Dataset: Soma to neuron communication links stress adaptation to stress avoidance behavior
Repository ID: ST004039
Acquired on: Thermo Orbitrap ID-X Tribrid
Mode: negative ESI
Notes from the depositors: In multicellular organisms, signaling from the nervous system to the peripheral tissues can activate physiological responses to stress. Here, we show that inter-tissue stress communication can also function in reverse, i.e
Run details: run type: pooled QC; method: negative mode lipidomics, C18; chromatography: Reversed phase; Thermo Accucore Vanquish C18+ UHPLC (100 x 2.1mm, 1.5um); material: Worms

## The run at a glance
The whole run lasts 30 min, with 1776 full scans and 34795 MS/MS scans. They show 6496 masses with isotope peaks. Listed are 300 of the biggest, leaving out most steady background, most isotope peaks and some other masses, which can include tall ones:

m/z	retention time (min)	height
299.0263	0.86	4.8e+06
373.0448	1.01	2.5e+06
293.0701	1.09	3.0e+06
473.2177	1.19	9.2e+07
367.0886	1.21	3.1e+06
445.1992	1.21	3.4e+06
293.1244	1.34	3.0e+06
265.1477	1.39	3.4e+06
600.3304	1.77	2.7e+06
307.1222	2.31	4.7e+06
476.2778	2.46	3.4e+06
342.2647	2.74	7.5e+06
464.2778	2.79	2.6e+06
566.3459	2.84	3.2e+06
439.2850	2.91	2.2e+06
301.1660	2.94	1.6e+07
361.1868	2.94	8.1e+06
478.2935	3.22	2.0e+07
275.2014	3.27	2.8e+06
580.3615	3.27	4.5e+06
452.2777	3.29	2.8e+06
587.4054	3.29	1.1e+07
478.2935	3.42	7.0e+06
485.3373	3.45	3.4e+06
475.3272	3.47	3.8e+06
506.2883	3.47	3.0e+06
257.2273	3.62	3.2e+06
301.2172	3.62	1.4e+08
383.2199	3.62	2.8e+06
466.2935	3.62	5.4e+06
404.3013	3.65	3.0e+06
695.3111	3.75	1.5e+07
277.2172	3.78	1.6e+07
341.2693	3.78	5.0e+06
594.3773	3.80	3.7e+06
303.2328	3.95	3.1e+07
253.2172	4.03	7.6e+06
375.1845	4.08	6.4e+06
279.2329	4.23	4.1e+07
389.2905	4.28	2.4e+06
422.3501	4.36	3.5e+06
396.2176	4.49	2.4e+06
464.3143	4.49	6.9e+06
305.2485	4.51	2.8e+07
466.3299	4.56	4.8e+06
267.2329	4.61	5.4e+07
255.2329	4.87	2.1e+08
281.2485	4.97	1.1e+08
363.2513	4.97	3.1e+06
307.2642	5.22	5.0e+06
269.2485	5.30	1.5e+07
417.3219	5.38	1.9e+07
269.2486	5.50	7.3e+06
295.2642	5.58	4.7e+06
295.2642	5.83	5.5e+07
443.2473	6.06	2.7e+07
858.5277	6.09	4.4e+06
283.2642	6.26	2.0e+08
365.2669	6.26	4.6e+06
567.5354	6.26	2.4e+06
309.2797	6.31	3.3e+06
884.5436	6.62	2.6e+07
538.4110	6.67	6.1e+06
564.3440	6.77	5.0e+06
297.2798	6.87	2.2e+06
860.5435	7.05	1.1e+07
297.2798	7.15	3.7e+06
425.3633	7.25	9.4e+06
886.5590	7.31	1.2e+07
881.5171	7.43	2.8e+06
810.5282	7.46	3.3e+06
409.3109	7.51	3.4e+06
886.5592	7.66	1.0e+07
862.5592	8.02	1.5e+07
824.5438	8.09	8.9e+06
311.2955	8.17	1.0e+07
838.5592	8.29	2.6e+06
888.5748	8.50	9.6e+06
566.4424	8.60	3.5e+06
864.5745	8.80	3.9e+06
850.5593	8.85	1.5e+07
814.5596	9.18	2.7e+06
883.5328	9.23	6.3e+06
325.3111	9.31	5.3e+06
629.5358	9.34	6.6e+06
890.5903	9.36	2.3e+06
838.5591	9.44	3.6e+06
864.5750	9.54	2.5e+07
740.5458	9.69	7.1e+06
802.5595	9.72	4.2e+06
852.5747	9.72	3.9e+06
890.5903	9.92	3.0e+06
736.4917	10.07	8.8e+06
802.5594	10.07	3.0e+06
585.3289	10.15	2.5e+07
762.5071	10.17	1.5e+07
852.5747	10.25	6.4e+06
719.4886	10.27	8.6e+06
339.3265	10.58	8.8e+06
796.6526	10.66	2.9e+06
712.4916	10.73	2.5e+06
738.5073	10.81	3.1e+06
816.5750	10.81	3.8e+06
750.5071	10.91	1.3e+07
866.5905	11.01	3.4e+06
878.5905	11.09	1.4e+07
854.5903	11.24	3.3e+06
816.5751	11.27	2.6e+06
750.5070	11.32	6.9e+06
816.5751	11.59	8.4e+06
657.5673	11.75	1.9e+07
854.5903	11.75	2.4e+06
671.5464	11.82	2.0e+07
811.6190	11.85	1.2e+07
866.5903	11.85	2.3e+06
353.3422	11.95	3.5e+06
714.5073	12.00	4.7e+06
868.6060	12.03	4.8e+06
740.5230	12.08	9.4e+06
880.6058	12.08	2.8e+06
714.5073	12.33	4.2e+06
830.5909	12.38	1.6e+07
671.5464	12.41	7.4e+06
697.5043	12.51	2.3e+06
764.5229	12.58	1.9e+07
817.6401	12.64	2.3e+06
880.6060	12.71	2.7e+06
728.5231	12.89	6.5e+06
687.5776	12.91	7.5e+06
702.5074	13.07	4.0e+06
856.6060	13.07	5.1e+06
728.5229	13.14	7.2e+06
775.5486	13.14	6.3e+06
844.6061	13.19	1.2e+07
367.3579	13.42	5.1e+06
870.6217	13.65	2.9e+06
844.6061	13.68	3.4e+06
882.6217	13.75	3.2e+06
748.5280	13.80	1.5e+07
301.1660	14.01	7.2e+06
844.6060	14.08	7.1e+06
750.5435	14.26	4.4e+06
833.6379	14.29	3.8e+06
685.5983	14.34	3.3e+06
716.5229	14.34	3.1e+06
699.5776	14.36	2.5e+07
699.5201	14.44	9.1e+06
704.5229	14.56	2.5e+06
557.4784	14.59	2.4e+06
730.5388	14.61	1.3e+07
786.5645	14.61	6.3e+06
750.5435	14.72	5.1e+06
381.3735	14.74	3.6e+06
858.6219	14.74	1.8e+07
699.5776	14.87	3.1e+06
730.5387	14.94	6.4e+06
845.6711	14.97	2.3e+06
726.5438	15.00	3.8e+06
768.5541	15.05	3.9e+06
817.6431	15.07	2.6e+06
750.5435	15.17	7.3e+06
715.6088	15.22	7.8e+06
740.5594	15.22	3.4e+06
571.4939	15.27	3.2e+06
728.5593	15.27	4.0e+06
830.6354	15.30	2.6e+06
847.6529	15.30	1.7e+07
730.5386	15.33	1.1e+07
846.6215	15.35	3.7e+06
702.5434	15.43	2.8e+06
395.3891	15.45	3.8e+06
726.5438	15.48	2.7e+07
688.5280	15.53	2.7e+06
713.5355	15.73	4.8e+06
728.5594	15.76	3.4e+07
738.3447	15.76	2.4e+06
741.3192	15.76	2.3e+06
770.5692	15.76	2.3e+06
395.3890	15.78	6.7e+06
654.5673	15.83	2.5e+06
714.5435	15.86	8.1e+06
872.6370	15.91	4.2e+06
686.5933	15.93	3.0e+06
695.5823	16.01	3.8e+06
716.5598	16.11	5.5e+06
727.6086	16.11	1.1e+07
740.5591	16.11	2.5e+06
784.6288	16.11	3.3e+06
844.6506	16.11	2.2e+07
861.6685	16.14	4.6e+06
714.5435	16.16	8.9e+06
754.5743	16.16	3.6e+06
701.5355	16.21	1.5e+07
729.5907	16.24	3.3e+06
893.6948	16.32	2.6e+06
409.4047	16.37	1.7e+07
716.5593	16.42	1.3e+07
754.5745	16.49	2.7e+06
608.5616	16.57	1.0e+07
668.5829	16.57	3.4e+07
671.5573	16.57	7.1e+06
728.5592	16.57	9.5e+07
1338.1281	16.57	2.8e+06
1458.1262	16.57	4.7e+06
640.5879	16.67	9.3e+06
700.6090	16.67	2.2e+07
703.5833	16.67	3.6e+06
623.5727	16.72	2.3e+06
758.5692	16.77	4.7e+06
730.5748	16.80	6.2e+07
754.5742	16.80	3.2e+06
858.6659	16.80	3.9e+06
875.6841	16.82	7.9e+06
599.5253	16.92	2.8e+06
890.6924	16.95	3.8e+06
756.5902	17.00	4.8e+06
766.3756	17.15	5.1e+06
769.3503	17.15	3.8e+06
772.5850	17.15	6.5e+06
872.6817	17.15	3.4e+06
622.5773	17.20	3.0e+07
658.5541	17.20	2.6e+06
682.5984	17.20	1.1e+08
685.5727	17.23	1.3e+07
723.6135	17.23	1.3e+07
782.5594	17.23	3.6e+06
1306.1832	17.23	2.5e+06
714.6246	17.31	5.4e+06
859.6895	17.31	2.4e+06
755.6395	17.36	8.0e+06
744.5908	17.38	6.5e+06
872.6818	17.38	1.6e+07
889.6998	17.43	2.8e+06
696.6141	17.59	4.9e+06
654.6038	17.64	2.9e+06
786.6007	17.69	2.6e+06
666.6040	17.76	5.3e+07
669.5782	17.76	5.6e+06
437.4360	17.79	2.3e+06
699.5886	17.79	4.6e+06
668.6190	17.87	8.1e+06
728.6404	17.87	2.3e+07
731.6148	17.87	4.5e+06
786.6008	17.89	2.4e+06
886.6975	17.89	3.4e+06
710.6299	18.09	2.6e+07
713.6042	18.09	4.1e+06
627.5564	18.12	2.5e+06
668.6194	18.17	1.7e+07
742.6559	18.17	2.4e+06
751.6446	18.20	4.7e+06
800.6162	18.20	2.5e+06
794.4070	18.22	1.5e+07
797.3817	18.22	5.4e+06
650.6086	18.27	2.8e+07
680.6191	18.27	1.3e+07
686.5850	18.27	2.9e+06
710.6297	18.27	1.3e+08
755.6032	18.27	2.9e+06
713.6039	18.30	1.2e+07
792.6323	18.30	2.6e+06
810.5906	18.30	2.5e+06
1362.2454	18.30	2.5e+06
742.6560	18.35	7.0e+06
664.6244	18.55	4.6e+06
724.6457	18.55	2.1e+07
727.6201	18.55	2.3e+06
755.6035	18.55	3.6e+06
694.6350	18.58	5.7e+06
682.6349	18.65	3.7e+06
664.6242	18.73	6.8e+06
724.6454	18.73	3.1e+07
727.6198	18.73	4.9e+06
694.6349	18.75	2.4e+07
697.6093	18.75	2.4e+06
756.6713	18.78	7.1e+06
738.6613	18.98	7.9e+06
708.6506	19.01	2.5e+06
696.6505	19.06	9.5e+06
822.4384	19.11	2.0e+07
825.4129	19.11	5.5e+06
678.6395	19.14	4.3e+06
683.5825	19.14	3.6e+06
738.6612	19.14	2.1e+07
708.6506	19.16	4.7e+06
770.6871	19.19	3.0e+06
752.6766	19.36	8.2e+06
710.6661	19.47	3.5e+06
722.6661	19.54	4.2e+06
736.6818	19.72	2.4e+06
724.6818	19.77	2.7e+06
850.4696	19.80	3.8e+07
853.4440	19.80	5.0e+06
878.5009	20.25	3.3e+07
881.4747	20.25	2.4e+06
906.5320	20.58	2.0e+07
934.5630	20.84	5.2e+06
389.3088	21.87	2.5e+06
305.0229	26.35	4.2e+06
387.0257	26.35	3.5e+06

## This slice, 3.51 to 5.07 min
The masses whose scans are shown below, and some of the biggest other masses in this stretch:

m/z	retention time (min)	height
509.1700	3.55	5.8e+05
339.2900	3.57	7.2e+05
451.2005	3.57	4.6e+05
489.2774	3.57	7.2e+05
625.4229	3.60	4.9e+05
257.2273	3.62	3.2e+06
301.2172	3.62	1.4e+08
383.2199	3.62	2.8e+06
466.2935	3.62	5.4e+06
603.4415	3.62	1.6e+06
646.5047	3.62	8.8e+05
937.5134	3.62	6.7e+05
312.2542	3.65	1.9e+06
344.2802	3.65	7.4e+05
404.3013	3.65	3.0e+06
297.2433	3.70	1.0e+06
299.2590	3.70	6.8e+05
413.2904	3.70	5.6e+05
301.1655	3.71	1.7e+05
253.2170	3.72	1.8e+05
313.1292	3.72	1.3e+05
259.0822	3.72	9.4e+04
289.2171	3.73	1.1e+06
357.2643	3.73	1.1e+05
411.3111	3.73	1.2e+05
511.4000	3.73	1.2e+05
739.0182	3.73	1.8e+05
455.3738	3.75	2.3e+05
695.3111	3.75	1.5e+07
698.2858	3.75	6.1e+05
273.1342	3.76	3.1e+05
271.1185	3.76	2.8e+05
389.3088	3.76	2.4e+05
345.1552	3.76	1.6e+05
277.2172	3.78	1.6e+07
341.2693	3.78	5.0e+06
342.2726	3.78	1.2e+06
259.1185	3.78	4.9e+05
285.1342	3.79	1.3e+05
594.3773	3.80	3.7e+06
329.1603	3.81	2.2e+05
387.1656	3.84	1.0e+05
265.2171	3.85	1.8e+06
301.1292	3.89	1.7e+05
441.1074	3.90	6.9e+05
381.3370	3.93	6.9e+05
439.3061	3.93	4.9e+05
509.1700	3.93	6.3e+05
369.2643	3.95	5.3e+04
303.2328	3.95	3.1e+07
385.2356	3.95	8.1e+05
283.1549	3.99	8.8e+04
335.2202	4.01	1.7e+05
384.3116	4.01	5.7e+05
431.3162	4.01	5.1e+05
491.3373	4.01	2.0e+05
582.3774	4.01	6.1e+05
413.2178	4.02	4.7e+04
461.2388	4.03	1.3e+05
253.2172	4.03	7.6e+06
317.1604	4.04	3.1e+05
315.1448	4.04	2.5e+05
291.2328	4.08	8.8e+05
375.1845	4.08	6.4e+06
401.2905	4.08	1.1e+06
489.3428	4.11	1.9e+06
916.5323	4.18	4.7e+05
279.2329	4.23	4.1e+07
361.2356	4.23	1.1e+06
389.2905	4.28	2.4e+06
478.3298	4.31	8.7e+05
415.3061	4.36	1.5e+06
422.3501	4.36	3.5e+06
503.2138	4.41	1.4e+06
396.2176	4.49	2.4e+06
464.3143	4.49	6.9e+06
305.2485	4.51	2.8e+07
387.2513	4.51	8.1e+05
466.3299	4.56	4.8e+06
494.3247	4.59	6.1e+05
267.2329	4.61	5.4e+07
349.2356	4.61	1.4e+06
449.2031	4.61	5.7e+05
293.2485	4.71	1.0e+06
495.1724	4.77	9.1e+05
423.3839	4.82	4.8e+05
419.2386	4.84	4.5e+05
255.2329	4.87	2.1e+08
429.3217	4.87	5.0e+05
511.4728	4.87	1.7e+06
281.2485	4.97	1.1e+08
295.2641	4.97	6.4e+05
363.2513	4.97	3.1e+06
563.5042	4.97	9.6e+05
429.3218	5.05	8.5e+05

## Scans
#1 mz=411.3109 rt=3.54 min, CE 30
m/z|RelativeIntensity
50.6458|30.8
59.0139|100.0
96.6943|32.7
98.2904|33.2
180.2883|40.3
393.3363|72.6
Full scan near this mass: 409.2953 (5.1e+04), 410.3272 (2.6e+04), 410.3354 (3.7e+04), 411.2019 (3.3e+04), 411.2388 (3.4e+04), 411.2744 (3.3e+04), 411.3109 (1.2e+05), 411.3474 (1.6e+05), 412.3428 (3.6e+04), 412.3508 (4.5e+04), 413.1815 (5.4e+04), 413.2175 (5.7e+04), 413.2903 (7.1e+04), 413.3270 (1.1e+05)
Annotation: Tentative composition C24H43O5-. A better scan would help confirm this. The spectrum may be mixed.

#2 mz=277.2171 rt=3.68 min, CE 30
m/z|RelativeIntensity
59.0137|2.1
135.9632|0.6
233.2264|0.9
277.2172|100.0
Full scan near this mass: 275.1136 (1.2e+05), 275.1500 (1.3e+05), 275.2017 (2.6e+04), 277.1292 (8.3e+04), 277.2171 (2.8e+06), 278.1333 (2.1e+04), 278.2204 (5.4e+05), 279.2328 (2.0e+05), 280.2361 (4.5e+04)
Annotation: Ion C18H29O2-, likely [M-H]- of C18H30O2; structure open. Likely class: Fatty Acyls.
Fragment ions:
- m/z 277.2172 C18H29O2- precursor
- m/z 59.0137 C2H3O2-

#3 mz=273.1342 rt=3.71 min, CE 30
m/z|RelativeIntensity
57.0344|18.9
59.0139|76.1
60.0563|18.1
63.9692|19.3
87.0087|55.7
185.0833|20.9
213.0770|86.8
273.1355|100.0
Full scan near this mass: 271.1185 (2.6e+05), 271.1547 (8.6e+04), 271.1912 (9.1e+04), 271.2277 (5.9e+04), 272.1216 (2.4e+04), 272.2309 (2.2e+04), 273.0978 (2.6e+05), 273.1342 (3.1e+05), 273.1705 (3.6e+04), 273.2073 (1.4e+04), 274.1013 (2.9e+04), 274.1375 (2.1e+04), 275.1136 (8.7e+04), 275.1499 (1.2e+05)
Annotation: Composition C13H21O6-; not identified further.
Fragment ions:
- m/z 273.1355 C13H21O6- precursor
- m/z 213.0770 C10H13O5-
- m/z 87.0087 C3H3O3-
- m/z 59.0139 C2H3O2-
- m/z 57.0344 C3H5O-

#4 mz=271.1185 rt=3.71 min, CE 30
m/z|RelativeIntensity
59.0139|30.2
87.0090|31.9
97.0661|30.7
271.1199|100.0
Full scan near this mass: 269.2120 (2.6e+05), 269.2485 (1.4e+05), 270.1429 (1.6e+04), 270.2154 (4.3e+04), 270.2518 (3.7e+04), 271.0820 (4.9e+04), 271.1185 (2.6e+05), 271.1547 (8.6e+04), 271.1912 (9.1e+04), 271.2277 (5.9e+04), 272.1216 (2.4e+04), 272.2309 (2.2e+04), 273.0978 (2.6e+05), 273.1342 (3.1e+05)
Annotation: Composition C13H19O6-; not identified further.
Fragment ions:
- m/z 271.1199 C13H19O6- precursor
- m/z 97.0661 C6H9O-
- m/z 87.0090 C3H3O3-
- m/z 59.0139 C2H3O2-

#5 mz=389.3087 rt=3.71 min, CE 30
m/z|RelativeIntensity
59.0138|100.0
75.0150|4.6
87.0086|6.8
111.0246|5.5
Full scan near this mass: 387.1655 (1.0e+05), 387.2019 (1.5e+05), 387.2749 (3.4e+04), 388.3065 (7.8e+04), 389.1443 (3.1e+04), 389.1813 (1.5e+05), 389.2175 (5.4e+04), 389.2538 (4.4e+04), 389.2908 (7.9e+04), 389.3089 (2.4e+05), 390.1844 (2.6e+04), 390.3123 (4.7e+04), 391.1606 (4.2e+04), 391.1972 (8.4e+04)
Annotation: Tentative composition C21H42NO5-. The selected precursor is its M+1 isotope peak. The spectrum may be mixed.

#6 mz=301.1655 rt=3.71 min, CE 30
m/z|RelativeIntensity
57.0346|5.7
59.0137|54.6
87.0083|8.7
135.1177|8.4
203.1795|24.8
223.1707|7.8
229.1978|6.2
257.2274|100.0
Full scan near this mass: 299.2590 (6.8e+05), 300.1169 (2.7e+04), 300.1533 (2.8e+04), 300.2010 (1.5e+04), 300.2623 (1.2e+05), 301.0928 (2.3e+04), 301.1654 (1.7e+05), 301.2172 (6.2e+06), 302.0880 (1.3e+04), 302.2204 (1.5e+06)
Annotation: Composition C15H25O6-; not identified further. A better scan would help confirm this. The spectrum may be mixed.

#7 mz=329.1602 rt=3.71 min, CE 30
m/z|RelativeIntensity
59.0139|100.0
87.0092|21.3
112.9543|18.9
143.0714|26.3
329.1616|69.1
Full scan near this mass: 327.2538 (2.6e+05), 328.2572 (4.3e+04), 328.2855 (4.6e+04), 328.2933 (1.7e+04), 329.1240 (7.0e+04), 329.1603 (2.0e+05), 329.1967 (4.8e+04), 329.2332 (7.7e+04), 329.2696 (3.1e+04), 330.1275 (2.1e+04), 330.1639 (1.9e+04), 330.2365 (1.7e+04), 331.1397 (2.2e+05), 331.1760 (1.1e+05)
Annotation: Composition C16H25O7-; not identified further. A better scan would help confirm this. The spectrum may be mixed.
Fragment ions:
- m/z 329.1616 C16H25O7- precursor
- m/z 143.0714 C7H11O3-
- m/z 87.0092 C3H3O3-
- m/z 59.0139 C2H3O2-

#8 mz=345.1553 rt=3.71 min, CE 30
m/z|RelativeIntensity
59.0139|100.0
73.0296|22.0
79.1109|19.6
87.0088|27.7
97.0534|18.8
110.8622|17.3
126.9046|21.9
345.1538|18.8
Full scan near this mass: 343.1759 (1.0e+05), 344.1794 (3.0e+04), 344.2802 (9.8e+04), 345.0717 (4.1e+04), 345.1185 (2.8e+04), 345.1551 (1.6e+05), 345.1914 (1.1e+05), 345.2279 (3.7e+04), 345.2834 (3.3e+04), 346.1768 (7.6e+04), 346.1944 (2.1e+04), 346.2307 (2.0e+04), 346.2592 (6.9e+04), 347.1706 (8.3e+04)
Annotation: Tentative composition C16H25O8-. The spectrum may be mixed.
Fragment ions:
- m/z 345.1538 C16H25O8- precursor
- m/z 87.0088 C3H3O3-
- m/z 73.0296 C3H5O2-
- m/z 59.0139 C2H3O2-

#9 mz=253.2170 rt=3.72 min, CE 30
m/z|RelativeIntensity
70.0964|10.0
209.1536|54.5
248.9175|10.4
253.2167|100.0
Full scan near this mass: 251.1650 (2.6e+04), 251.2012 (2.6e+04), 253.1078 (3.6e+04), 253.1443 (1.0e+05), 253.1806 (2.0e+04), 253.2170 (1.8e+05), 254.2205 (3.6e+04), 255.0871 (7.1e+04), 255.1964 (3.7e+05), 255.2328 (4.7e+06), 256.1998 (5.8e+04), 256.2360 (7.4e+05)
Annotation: Composition C16H29O2-; not identified further. A better scan would help confirm this.

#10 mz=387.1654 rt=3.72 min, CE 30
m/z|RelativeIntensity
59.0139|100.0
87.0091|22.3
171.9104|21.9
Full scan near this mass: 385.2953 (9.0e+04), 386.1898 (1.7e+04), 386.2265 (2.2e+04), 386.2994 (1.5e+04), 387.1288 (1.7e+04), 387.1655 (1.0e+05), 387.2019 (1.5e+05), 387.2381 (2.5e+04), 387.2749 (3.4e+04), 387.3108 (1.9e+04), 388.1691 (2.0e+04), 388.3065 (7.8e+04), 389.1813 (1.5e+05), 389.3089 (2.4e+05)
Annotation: Composition C18H27O9-; not identified further.
Fragment ions:
- m/z 87.0091 C3H3O3-
- m/z 59.0139 C2H3O2-

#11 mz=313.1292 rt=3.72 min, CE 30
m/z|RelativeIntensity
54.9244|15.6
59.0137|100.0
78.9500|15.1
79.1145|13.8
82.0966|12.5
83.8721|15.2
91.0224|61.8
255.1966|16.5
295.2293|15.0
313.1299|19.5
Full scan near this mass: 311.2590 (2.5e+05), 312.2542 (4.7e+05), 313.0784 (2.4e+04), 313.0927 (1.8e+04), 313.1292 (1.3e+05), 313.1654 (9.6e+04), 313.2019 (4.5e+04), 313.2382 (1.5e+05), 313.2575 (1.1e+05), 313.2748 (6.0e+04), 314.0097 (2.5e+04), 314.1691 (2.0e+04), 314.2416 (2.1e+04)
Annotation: Tentative composition C15H21O7-. A better scan would help confirm this. The spectrum may be mixed.

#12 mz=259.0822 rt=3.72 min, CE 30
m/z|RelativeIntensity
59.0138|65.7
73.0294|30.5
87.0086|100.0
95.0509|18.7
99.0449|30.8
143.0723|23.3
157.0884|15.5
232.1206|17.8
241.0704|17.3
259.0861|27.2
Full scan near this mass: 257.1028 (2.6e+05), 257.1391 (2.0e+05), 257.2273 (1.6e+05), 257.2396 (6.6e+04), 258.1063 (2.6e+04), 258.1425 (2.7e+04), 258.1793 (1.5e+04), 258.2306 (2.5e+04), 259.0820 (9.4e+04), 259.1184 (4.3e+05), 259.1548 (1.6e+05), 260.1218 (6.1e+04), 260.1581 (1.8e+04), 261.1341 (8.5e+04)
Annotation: Composition C11H15O7-; not identified further.
Fragment ions:
- m/z 143.0723 C7H11O3-
- m/z 99.0449 C5H7O2-
- m/z 95.0509 C6H7O-
- m/z 87.0086 C3H3O3-
- m/z 73.0294 C3H5O2-
- m/z 59.0138 C2H3O2-

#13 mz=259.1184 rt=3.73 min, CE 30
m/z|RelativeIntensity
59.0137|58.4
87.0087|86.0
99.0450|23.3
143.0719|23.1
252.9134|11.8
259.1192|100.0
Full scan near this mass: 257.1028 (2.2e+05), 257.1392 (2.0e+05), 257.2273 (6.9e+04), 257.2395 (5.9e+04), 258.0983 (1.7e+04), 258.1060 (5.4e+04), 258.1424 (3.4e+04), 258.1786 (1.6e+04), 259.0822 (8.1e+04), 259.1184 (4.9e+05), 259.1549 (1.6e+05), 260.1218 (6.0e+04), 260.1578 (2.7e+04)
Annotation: Composition C12H19O6-; not identified further.
Fragment ions:
- m/z 259.1192 C12H19O6- precursor
- m/z 143.0719 C7H11O3-
- m/z 99.0450 C5H7O2-
- m/z 87.0087 C3H3O3-
- m/z 59.0137 C2H3O2-

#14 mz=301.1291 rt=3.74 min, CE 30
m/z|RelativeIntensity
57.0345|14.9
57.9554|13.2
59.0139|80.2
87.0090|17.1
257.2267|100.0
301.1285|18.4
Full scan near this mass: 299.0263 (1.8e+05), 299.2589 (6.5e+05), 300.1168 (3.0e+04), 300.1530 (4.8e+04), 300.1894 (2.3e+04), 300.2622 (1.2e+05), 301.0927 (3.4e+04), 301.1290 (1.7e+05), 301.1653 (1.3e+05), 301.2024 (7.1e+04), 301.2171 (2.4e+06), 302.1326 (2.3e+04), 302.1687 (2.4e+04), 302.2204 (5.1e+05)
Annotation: Tentative composition C14H21O7-. A better scan would help confirm this. The spectrum may be mixed.

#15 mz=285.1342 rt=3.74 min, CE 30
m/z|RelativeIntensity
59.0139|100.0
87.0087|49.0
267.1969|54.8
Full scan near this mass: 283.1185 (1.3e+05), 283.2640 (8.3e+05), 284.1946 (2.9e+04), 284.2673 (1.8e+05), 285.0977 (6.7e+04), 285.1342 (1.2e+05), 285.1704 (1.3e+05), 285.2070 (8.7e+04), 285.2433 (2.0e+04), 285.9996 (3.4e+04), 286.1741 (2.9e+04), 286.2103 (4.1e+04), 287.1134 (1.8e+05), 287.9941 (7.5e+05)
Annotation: Tentative composition C14H21O6-. The spectrum may be mixed.
Fragment ions:
- m/z 87.0087 C3H3O3-
- m/z 59.0139 C2H3O2-

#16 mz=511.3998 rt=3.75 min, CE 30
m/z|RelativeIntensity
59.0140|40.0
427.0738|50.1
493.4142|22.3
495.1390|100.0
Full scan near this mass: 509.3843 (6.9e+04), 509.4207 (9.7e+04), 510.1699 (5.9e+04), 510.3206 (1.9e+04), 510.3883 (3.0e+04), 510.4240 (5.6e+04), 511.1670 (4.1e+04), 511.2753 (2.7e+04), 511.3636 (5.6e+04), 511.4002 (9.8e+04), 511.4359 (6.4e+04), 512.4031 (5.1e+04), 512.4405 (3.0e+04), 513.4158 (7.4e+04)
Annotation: Tentative composition C30H55O6-. A better scan would help confirm this. The spectrum may be mixed.

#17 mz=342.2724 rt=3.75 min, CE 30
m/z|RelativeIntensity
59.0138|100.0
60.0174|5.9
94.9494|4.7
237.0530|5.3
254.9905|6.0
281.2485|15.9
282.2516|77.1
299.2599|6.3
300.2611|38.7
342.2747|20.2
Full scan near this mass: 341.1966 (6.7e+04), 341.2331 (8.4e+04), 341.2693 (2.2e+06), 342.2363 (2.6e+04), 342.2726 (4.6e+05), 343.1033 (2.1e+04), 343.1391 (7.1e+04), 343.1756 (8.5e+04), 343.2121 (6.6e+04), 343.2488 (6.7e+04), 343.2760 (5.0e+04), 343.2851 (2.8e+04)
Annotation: Composition C20H37O4-; not identified further. The selected precursor is its M+1 isotope peak.

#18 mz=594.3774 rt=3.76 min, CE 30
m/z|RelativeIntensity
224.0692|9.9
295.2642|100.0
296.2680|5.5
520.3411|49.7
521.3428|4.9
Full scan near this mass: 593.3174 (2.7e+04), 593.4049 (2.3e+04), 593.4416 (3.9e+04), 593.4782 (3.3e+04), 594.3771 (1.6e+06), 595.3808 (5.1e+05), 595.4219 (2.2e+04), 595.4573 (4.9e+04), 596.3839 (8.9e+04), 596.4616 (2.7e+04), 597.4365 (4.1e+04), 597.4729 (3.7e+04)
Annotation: Composition C29H57NO9P-; not identified further. Likely class: Glycerophospholipids.
Fragment ions:
- m/z 520.3411 C26H51NO7P-
- m/z 295.2642 C19H35O2-
- m/z 224.0692 C7H15NO5P-

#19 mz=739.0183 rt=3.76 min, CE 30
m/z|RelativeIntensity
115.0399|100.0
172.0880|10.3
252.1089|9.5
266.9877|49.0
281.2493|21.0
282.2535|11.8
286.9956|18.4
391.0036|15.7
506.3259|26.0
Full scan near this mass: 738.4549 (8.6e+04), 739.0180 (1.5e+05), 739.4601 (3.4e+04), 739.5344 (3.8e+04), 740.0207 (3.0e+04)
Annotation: No formula scored well. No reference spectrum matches. The spectrum may be mixed.

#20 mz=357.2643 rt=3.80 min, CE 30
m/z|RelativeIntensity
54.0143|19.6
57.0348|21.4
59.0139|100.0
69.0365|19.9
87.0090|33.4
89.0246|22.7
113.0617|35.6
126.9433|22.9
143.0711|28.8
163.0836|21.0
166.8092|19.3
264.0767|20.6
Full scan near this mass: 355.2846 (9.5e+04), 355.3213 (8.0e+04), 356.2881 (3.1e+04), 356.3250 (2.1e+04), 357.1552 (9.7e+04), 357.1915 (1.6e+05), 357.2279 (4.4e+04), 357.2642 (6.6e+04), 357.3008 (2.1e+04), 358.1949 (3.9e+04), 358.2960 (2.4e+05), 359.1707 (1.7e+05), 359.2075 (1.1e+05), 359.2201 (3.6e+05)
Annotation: Tentative composition C20H37O5-. The spectrum may be mixed.
Fragment ions:
- m/z 143.0711 C7H11O3-
- m/z 113.0617 C6H9O2-
- m/z 89.0246 C3H5O3-
- m/z 87.0090 C3H3O3-
- m/z 59.0139 C2H3O2-
- m/z 57.0348 C3H5O-

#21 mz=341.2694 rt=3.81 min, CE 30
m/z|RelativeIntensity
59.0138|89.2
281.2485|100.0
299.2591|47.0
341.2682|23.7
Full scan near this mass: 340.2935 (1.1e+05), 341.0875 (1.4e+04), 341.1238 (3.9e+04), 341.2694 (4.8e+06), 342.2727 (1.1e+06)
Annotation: Composition C20H37O4-; not identified further. Likely class: Fatty Acyls.
Fragment ions:
- m/z 341.2682 C20H37O4- precursor
- m/z 299.2591 C18H35O3-
- m/z 281.2485 C18H33O2-
- m/z 59.0138 C2H3O2-

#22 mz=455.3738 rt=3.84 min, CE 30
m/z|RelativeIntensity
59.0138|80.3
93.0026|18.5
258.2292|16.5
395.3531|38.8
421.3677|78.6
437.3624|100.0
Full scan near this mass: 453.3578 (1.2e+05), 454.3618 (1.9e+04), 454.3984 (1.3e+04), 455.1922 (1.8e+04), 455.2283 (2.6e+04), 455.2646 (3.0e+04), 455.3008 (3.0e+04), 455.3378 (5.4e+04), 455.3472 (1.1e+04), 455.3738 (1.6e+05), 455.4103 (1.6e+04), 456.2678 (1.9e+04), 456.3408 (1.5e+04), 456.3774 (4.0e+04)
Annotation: Composition C27H51O5-; not identified further.
Fragment ions:
- m/z 437.3624 C27H49O4-
- m/z 395.3531 C25H47O3-
- m/z 59.0138 C2H3O2-

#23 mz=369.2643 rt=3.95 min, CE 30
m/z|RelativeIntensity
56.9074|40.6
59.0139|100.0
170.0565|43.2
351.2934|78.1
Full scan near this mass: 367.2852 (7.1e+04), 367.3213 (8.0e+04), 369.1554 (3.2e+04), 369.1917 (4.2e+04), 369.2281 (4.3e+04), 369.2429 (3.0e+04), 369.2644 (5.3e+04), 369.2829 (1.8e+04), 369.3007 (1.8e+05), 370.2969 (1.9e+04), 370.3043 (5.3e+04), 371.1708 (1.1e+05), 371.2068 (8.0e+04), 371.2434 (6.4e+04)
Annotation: Tentative composition C21H37O5-. The spectrum may be mixed.

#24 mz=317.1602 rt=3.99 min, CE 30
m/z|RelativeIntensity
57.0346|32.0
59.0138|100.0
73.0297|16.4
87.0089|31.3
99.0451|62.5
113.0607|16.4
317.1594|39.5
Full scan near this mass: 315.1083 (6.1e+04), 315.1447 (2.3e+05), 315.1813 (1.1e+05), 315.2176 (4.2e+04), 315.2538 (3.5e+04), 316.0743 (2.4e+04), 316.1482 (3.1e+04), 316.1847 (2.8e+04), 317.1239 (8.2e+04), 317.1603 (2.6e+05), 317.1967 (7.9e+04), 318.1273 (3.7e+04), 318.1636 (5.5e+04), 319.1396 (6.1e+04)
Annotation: Composition C15H25O7-; not identified further.
Fragment ions:
- m/z 317.1594 C15H25O7- precursor
- m/z 113.0607 C6H9O2-
- m/z 99.0451 C5H7O2-
- m/z 87.0089 C3H3O3-
- m/z 73.0297 C3H5O2-
- m/z 59.0138 C2H3O2-
- m/z 57.0346 C3H5O-

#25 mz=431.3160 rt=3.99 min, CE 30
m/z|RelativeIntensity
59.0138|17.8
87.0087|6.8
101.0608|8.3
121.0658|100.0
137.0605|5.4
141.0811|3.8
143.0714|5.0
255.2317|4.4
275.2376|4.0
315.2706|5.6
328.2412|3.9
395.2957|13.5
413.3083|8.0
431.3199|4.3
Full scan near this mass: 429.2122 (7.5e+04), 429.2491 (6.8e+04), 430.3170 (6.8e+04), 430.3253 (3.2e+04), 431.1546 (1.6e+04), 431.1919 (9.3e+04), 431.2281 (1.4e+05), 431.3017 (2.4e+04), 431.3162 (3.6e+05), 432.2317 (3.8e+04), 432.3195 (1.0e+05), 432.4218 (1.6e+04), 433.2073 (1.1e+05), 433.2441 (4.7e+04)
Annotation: Composition C27H43O4-; not identified further. Likely class: Steroids and steroid derivatives.
Fragment ions:
- m/z 431.3199 C27H43O4- precursor
- m/z 395.2957 C27H39O2-
- m/z 143.0714 C7H11O3-
- m/z 137.0605 C8H9O2-
- m/z 121.0658 C8H9O-
- m/z 101.0608 C5H9O2-
- m/z 87.0087 C3H3O3-
- m/z 59.0138 C2H3O2-

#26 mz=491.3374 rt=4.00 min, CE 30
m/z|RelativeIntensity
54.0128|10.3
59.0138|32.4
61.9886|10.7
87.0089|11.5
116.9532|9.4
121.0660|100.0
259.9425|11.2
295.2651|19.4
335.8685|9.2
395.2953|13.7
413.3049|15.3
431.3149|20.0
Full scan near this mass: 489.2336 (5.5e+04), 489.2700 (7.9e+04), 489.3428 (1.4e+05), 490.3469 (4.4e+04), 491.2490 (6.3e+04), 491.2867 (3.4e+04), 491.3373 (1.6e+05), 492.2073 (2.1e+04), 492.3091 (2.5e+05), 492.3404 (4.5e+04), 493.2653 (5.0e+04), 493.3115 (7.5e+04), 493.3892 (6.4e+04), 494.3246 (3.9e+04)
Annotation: Tentative composition C29H47O6-.
Fragment ions:
- m/z 413.3049 C27H41O3-
- m/z 395.2953 C27H39O2-
- m/z 295.2651 C19H35O2-
- m/z 121.0660 C8H9O-
- m/z 87.0089 C3H3O3-
- m/z 59.0138 C2H3O2-

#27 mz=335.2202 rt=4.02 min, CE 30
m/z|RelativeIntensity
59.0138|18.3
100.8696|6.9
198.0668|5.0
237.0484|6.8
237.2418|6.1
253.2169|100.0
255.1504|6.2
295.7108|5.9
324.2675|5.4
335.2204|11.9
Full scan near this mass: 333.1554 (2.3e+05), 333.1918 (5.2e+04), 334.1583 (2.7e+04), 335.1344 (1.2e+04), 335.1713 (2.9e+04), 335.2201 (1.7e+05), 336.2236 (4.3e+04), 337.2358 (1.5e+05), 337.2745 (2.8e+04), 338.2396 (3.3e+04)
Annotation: Composition C18H32NaO4-; not identified further. This ion alone may not settle the call.
Fragment ions:
- m/z 335.2204 C18H32NaO4- precursor
- m/z 253.2169 C16H29O2-
- m/z 59.0138 C2H3O2-

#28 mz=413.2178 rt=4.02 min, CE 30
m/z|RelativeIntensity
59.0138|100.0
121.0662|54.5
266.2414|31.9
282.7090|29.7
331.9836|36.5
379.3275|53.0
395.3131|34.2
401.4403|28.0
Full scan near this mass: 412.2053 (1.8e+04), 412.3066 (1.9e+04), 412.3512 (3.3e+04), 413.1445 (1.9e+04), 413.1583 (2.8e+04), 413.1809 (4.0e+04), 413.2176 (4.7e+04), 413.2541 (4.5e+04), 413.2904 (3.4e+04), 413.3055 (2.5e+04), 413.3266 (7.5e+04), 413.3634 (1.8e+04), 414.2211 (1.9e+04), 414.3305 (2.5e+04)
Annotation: Tentative composition C21H33O8-. This ion alone may not settle the call. The spectrum may be mixed.

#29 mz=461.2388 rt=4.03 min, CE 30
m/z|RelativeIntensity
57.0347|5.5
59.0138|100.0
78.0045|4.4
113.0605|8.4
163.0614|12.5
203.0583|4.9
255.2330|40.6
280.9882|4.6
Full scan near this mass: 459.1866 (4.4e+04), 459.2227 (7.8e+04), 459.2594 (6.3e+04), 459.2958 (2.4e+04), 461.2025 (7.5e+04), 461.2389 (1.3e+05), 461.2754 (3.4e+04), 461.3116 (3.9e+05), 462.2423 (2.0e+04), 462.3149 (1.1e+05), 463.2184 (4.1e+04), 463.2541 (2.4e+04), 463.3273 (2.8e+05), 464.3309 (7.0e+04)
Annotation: Composition C22H37O10-; not identified further. This ion alone may not settle the call.
Fragment ions:
- m/z 255.2330 C16H31O2-
- m/z 163.0614 C6H11O5-
- m/z 113.0605 C6H9O2-
- m/z 59.0138 C2H3O2-
- m/z 57.0347 C3H5O-

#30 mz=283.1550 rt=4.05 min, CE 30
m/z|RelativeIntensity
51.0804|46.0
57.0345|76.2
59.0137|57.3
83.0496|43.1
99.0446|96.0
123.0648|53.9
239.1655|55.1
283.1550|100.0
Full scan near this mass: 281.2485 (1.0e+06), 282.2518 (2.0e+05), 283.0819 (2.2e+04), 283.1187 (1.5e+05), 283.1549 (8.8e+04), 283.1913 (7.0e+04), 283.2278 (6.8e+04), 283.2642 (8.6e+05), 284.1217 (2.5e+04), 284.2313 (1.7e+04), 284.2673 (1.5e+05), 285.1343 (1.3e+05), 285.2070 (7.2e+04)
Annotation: Composition C15H23O5-; not identified further.
Fragment ions:
- m/z 283.1550 C15H23O5- precursor
- m/z 239.1655 C14H23O3-
- m/z 99.0446 C5H7O2-
- m/z 83.0496 C5H7O-
- m/z 59.0137 C2H3O2-
- m/z 57.0345 C3H5O-
Structure candidates for C15H24O5 [M-H]-, most likely first:
- 0.21 Dihydroartemisinin, CC1CCC2C(C)C(O)OC3OC4(C)CCC1C32OO4
- 0.79 something else

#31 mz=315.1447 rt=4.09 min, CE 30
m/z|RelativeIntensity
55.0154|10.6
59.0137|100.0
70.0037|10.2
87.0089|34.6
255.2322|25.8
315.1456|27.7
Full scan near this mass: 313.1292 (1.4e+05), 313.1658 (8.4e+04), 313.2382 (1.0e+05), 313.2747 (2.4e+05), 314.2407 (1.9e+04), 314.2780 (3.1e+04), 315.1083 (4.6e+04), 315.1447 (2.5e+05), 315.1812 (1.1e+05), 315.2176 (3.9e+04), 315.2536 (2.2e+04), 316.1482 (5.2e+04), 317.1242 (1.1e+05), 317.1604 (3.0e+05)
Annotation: Composition C15H23O7-; not identified further. This ion alone may not settle the call.
Fragment ions:
- m/z 315.1456 C15H23O7- precursor
- m/z 87.0089 C3H3O3-
- m/z 59.0137 C2H3O2-

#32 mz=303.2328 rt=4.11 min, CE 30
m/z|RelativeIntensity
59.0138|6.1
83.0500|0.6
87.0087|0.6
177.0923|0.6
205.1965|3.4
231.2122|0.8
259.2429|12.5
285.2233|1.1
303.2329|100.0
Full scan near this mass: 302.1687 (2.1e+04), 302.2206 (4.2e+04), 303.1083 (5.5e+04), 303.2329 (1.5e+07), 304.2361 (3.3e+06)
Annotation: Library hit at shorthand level: FA 20:4 | C20H32O2 | [M-H]-.
Fragment ions:
- m/z 303.2329 C20H31O2- precursor
- m/z 285.2233 C20H29O-
- m/z 259.2429 C19H31-
- m/z 231.2122 C17H27-
- m/z 205.1965 C15H25-
- m/z 177.0923 C11H13O2-
- m/z 83.0500 C5H7O-
- m/z 59.0138 C2H3O2-

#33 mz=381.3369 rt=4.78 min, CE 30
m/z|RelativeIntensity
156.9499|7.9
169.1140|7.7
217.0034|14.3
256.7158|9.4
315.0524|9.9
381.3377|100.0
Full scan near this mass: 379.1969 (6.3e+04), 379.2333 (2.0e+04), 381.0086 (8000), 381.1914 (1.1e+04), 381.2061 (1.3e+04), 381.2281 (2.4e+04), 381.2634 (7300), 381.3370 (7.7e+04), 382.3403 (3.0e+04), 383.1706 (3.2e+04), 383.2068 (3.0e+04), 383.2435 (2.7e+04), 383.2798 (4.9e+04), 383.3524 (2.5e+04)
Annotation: Tentative composition C24H45O3-. A better scan would help confirm this.

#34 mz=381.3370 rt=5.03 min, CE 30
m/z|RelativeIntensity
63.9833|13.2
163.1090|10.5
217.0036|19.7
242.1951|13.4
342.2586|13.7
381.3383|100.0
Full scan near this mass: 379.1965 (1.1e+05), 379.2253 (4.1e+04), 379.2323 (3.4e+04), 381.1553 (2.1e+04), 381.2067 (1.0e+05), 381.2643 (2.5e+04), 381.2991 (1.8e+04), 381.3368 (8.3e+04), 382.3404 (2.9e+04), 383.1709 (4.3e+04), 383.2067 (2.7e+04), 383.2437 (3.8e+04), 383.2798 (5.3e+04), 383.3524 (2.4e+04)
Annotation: Tentative composition C24H45O3-. A better scan would help confirm this. The spectrum may be mixed.

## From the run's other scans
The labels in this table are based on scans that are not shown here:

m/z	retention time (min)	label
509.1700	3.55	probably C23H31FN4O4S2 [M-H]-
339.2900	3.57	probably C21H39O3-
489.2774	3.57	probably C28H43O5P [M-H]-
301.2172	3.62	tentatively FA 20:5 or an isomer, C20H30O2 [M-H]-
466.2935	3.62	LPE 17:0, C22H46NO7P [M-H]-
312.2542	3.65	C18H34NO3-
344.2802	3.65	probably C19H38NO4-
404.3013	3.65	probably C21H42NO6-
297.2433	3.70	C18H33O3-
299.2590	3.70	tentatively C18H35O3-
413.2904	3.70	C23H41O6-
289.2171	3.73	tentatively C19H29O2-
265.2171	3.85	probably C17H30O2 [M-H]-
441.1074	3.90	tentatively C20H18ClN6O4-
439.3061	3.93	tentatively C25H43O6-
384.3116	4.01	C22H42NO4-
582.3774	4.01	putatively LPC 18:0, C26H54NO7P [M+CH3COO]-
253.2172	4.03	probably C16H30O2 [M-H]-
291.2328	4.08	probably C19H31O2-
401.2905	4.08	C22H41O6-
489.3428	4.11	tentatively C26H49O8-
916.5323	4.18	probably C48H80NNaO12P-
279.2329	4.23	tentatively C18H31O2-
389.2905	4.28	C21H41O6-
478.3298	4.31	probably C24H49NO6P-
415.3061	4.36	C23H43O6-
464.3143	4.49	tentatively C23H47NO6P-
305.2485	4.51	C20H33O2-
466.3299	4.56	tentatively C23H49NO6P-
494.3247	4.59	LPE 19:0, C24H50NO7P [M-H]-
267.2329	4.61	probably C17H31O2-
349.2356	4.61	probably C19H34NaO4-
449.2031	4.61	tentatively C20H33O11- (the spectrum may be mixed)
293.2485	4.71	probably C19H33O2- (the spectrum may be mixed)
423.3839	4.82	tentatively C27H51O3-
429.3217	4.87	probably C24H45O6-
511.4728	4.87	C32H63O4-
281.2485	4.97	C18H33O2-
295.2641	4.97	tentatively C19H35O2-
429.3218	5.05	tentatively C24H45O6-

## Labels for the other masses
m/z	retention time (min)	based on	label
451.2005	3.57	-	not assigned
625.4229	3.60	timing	probably [2M+Na-2H]- of the molecule that gives 301.2172 (tentatively FA 20:5 or an isomer)
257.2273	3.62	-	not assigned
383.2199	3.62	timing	probably [M-H+CH3COONa]- of the molecule that gives 301.2172 (tentatively FA 20:5 or an isomer)
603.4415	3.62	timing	probably [2M-H]- of the molecule that gives 301.2172 (tentatively FA 20:5 or an isomer)
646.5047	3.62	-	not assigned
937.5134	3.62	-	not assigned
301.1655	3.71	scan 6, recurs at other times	probably C15H25O6- (the spectrum may be mixed) (perhaps background, or a peak's tail)
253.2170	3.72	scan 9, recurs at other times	probably C16H29O2- (perhaps background, or a peak's tail)
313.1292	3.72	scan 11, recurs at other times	tentatively C15H21O7- (the spectrum may be mixed) (perhaps background, or a peak's tail)
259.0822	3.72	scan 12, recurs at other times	C11H15O7- (perhaps background, or a peak's tail)
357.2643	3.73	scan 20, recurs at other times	tentatively C20H37O5- (the spectrum may be mixed) (perhaps background, or a peak's tail)
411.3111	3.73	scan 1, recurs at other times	tentatively C24H43O5- (the spectrum may be mixed) (perhaps background, or a peak's tail)
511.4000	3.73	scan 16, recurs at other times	tentatively C30H55O6- (the spectrum may be mixed) (perhaps background, or a peak's tail)
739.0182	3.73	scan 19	not assigned
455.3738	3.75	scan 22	C27H51O5-
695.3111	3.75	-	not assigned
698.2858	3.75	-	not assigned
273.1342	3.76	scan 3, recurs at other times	C13H21O6- (perhaps background, or a peak's tail)
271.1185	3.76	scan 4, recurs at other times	C13H19O6- (perhaps background, or a peak's tail)
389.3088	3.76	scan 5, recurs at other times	perhaps an isotope peak of C21H42NO5- (perhaps background, or a peak's tail)
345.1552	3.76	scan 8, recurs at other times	tentatively C16H25O8- (the spectrum may be mixed) (perhaps background, or a peak's tail)
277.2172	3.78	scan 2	probably C18H30O2 [M-H]-
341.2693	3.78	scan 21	C20H37O4-
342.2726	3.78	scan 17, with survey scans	probably an isotope peak of 341.2693
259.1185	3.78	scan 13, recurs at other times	C12H19O6- (perhaps background, or a peak's tail)
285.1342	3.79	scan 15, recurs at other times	tentatively C14H21O6- (the spectrum may be mixed) (perhaps background, or a peak's tail)
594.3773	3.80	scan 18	C29H57NO9P-
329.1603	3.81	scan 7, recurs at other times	probably C16H25O7- (the spectrum may be mixed) (perhaps background, or a peak's tail)
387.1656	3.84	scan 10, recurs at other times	C18H27O9- (perhaps background, or a peak's tail)
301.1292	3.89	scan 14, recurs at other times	tentatively C14H21O7- (the spectrum may be mixed) (perhaps background, or a peak's tail)
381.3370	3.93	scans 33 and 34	tentatively C24H45O3-
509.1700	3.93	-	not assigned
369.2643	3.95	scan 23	tentatively C21H37O5- (the spectrum may be mixed)
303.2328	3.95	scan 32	putatively FA 20:4, C20H32O2 [M-H]-
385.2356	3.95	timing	probably [M-H+CH3COONa]- of the molecule that gives 303.2328 (putatively FA 20:4)
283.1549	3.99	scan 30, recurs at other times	C15H23O5- (perhaps background, or a peak's tail)
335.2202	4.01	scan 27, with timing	probably [M-H+CH3COONa]- of the molecule that gives 253.2172 (C16H30O2)
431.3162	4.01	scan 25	C27H43O4-
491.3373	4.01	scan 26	tentatively C29H47O6-
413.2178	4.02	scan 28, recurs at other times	tentatively C21H33O8- (the spectrum may be mixed) (perhaps background, or a peak's tail)
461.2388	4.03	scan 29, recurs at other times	probably C22H37O10- (perhaps background, or a peak's tail)
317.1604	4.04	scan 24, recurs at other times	C15H25O7- (perhaps background, or a peak's tail)
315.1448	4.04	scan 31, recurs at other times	probably C15H23O7- (perhaps background, or a peak's tail)
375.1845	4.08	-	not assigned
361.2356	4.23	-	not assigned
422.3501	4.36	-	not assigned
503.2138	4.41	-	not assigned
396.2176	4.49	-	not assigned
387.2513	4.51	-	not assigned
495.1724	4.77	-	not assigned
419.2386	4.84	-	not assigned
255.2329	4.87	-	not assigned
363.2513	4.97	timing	probably [M-H+CH3COONa]- of the molecule that gives 281.2485 (C18H34O2)
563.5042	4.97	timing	probably [2M-H]- of the molecule that gives 281.2485 (C18H34O2)

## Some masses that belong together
- At 3.62 min, 4 masses probably come from one molecule, tentatively FA 20:5 or an isomer (C20H30O2): 301.2172 [M-H]-, 383.2199 [M-H+CH3COONa]-, 603.4415 [2M-H]- and 625.4229 [2M+Na-2H]-.
- At 3.95 min, 2 masses probably come from one molecule, putatively FA 20:4 (C20H32O2): 303.2328 [M-H]- and 385.2356 [M-H+CH3COONa]-.
- At 4.03 min, 2 masses probably come from one molecule, C16H30O2: 253.2172 [M-H]- and 335.2202 [M-H+CH3COONa]-.
- At 4.97 min, 3 masses probably come from one molecule, C18H34O2: 281.2485 [M-H]-, 363.2513 [M-H+CH3COONa]- and 563.5042 [2M-H]-.